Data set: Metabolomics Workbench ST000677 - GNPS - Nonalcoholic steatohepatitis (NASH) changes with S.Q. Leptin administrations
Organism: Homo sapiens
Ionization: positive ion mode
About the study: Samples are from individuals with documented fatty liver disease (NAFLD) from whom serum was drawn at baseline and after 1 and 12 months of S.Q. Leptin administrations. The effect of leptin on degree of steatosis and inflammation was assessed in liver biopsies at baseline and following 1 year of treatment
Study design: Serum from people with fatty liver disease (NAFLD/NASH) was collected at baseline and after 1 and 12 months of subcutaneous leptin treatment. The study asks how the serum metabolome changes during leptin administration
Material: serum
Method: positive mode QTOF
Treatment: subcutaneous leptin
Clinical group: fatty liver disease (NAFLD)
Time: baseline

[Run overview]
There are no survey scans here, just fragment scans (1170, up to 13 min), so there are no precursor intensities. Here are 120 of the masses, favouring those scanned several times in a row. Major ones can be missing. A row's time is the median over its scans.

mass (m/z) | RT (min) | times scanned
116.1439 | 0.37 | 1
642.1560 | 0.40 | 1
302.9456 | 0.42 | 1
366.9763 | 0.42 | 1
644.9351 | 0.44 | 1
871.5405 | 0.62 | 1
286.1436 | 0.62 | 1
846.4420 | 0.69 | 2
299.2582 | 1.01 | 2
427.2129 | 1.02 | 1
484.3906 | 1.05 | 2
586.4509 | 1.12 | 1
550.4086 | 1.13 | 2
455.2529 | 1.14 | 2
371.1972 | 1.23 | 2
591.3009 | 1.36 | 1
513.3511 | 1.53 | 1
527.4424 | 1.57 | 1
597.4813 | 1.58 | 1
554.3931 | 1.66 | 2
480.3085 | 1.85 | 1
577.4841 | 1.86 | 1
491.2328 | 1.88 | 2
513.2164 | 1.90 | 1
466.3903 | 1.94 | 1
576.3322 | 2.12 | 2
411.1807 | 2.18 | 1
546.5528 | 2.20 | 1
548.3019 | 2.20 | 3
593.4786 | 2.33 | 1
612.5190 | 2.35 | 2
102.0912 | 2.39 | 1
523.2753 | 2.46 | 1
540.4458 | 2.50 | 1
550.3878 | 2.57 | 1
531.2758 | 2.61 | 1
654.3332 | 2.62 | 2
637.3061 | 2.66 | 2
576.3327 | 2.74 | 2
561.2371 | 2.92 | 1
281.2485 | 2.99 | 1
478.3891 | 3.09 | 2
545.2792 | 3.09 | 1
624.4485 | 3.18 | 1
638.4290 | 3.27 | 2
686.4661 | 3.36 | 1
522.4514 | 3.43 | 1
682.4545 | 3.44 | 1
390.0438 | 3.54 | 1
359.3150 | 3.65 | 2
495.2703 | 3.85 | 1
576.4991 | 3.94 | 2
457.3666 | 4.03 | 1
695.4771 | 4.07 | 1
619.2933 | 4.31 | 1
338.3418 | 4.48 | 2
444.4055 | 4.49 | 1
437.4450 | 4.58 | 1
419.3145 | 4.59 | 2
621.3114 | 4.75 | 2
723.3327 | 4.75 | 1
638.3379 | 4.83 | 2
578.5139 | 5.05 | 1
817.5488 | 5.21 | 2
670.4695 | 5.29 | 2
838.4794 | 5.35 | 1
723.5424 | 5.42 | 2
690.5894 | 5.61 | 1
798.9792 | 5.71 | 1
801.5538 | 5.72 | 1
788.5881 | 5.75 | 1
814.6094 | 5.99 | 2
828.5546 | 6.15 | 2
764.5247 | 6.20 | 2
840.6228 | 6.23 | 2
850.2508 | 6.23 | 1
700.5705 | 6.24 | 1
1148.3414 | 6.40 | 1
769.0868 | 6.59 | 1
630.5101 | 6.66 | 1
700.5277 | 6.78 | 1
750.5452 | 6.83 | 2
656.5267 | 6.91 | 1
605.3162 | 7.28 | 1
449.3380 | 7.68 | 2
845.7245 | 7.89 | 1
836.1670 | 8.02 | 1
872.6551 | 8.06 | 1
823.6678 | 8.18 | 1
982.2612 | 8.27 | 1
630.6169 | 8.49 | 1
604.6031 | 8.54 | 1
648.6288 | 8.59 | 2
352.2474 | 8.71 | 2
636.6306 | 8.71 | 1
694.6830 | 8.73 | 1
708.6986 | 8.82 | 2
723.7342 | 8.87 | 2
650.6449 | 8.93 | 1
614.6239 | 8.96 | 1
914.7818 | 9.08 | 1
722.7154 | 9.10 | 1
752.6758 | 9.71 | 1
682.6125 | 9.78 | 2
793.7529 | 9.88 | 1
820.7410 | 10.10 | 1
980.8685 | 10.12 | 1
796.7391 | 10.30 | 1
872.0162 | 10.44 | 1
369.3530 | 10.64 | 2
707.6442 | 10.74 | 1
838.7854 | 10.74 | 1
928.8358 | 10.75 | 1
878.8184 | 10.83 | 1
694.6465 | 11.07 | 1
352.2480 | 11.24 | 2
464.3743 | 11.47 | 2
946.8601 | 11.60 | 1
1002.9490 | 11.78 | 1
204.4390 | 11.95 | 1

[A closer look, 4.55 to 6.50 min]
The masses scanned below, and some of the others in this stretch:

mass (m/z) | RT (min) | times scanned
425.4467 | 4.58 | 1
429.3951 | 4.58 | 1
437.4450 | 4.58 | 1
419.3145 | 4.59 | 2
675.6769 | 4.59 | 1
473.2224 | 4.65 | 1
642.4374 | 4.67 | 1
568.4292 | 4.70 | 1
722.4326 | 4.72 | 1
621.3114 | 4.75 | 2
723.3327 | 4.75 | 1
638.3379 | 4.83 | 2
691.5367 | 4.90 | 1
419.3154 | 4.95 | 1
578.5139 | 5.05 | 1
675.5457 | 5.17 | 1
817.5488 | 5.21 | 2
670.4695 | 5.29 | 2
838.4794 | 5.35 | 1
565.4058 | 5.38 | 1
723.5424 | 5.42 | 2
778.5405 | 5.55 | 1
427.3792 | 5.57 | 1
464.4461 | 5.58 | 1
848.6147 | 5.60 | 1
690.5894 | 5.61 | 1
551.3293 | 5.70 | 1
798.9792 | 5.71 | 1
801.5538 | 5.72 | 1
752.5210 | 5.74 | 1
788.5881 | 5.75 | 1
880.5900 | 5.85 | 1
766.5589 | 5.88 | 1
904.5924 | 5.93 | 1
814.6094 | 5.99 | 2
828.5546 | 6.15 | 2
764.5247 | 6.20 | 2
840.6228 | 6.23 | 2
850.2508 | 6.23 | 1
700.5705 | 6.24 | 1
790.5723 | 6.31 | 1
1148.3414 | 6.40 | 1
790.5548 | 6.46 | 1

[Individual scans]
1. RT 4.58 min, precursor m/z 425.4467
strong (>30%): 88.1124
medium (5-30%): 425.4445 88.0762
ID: Tentative composition C27H57N2O+. Confidence 0.81.
Fragment ions:
  m/z 425.4445 precursor
  m/z 88.1124 C5H14N+
  m/z 88.0762 C4H10NO+

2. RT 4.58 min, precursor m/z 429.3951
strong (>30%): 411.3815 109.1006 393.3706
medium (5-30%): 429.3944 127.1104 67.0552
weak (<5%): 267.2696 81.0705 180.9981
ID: C26H53O4+; most likely C26H52O4 as [M+H]+. No structure assigned. Confidence 1.00.
Fragment ions:
  m/z 429.3944 precursor
  m/z 411.3815 C26H51O3+ loss of H2O
  m/z 393.3706 C26H49O2+ loss of 2 H2O
  m/z 267.2696 C18H35O+ loss of C8H18O3
  m/z 109.1006 C8H13+
  m/z 67.0552 C5H7+

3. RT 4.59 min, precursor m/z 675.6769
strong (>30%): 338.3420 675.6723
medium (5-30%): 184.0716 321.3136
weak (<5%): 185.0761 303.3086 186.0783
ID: The ion is C44H87N2O2+. Confidence 0.98.
Fragment ions:
  m/z 675.6723 precursor
  m/z 338.3420 C22H44NO+
  m/z 321.3136 C22H41O+

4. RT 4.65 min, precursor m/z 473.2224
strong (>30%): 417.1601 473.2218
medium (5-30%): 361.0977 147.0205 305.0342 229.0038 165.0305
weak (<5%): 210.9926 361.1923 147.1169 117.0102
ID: Neutral losses: C4H8 to 417.1601. Ranked ion formulas (unconfirmed): C23H39O6P2+, score 0.27.

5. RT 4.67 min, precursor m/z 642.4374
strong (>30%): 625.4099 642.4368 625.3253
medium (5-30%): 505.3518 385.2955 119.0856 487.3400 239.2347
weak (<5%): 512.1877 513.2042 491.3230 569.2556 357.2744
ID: Neutral losses: NH3 to 625.4099. Fragments with one fitting formula: 119.0856 C9H11+.

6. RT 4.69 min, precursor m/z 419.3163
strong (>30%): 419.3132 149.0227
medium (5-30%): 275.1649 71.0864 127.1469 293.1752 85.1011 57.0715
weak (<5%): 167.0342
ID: Likely Diisononyl phthalate, CC(C)CCCCCCOC(=O)c1ccccc1C(=O)OCCCCCCC(C)C or a close isomer (C26H42O4, [M+H]+). Confidence 0.76.
Fragment ions:
  m/z 419.3132 precursor
  m/z 293.1752 C17H25O4+ loss of C9H18
  m/z 275.1649 C17H23O3+ loss of C9H20O
  m/z 167.0342 C8H7O4+
  m/z 149.0227 C8H5O3+
  m/z 85.1011 C6H13+
  m/z 71.0864 C5H11+

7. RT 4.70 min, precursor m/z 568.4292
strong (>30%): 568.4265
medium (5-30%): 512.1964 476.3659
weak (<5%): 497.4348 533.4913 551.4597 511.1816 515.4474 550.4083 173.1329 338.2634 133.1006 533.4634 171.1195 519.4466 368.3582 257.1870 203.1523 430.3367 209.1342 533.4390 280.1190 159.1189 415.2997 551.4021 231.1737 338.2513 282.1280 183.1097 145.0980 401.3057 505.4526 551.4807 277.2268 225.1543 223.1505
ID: Fragments with one fitting formula: 173.1329 C13H17+, 133.1006 C10H13+.

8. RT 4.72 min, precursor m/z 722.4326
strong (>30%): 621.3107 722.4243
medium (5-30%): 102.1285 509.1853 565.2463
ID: Fragments with one fitting formula: 102.1285 C6H16N+. Ranked ion formulas (unconfirmed): C35H64NO14+, score 0.28.

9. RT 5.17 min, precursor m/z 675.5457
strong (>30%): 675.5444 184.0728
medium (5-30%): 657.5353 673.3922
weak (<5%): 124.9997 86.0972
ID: sphingomyelin; SM 32:1;O2; C37H75N2O6P; [M+H]+. Only the total of carbons and double bonds is known.
Fragment ions:
  m/z 675.5444 precursor
  m/z 657.5353 C37H74N2O5P+ loss of H2O
  m/z 184.0728 C5H15NO4P+
  m/z 124.9997 C2H6O4P+

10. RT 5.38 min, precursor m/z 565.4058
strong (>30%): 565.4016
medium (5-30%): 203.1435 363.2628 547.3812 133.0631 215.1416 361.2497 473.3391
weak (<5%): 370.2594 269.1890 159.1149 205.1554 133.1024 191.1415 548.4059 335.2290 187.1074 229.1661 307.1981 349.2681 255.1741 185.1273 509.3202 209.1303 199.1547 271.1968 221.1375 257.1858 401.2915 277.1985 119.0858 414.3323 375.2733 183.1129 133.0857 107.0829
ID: [M+H]+ of C40H52O2; a weak lead is Canthaxanthin (Euglenanone), CC(C=CC=C(C)C=CC1=C(C)C(=O)CCC1(C)C)=CC=CC=C(C)C=CC=C(C)C=CC1=C(C)C(=O)CCC1(C)C or something close to it.

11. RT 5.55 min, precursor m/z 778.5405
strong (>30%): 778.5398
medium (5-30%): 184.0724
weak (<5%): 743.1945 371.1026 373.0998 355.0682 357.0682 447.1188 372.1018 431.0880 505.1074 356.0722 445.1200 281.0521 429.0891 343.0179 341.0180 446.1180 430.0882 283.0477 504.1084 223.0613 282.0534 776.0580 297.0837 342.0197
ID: PC 36:6, C44H76NO8P, [M+H]+; phosphatidylcholine by its class-specific fragments.
Fragment ions:
  m/z 778.5398 precursor
  m/z 371.1026 C20H20O5P+
  m/z 184.0724 C5H15NO4P+

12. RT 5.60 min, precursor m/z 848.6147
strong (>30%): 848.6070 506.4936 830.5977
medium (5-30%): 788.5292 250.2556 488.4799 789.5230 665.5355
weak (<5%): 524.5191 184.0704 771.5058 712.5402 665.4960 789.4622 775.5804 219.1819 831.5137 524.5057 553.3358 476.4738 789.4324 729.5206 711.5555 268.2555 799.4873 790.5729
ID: Lipid Hex2Cer 33:1;O2 (C45H85NO13, [M+H]+); chains and positions are not fixed. Confidence 0.91.
Fragment ions:
  m/z 848.6070 precursor
  m/z 830.5977 C45H84NO12+ loss of H2O
  m/z 788.5292 C42H76O13+•
  m/z 712.5402 C40H74NO9+ loss of C5H12O4
  m/z 665.5355 C40H73O7+ loss of C5H13NO6
  m/z 524.5057 C33H66NO3+
  m/z 506.4936 C33H64NO2+
  m/z 488.4799 C33H62NO+

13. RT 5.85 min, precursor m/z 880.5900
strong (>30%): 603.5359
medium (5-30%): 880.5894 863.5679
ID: C45H87NO13P+; most likely C45H83O13P as [M+NH4]+. No structure assigned. Confidence 0.99. Class: Glycerophospholipids.
Fragment ions:
  m/z 880.5894 precursor
  m/z 863.5679 C45H84O13P+ loss of NH3
  m/z 603.5359 C39H71O4+

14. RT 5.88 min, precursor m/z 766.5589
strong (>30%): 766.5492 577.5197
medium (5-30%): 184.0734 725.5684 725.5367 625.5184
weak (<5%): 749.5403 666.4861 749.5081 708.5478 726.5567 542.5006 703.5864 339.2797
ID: Fragments are those of a phosphatidylglycerol (or its isomer BMP). Mass fits PG 34:1, C40H77O10P, as [M+NH4]+.
Fragment ions:
  m/z 725.5367 C38H78O10P+ loss of C2H3N
  m/z 666.4861 C38H69NO6P+
  m/z 625.5184 C34H74O7P+ loss of C6H7NO3
  m/z 577.5197 C37H69O4+

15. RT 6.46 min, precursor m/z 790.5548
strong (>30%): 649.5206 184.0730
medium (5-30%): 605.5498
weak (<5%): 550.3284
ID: Tentative composition C40H82NNaO10P+. Another ion of the same compound would help confirm this. Confidence 0.64.

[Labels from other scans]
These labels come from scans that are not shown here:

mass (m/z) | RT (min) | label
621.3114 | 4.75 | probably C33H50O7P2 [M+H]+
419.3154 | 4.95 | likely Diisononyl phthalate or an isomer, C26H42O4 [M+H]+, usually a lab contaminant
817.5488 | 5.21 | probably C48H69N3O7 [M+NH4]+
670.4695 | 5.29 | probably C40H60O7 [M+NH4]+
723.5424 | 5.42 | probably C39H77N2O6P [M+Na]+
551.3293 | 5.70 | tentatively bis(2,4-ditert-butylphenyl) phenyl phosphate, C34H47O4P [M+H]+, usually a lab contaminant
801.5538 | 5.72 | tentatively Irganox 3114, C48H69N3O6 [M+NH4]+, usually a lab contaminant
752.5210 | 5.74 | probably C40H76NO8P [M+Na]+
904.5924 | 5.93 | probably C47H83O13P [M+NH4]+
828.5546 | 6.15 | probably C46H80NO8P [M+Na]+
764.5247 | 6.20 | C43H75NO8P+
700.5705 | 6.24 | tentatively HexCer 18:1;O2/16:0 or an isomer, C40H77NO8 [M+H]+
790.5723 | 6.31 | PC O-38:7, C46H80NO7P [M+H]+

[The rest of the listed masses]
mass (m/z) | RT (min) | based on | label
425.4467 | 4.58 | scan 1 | tentatively C27H57N2O+
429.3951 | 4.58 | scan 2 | probably C26H52O4 [M+H]+
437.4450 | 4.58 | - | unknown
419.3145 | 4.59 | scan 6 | likely Diisononyl phthalate or an isomer, C26H42O4 [M+H]+, usually a lab contaminant
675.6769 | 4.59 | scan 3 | C44H87N2O2+
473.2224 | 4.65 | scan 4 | unknown
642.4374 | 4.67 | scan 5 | unknown
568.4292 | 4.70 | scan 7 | unknown
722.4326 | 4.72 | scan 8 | unknown
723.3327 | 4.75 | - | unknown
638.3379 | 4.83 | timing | probably [M+NH4]+ of the molecule that gives 621.3114 (C33H50O7P2)
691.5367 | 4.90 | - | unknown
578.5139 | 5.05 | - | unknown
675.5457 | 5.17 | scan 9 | SM 32:1;O2, C37H75N2O6P [M+H]+
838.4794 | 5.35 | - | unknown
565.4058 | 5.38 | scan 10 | tentatively Canthaxanthin (Euglenanone) or an isomer, C40H52O2 [M+H]+
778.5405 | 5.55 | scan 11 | PC 36:6, C44H76NO8P [M+H]+
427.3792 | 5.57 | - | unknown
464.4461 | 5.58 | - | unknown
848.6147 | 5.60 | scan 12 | Hex2Cer 33:1;O2, C45H85NO13 [M+H]+
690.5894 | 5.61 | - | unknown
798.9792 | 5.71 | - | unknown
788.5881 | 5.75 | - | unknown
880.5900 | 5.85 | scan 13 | probably C45H83O13P [M+NH4]+
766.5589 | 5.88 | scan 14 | PG 34:1 or its isomer BMP, C40H77O10P [M+NH4]+
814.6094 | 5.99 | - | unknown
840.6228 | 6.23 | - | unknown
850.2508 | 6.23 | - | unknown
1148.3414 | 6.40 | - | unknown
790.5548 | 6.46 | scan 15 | tentatively C40H82NNaO10P+

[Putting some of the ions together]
- At 4.75 min, 2 masses probably come from one molecule, C33H50O7P2: 621.3114 [M+H]+ and 638.3379 [M+NH4]+.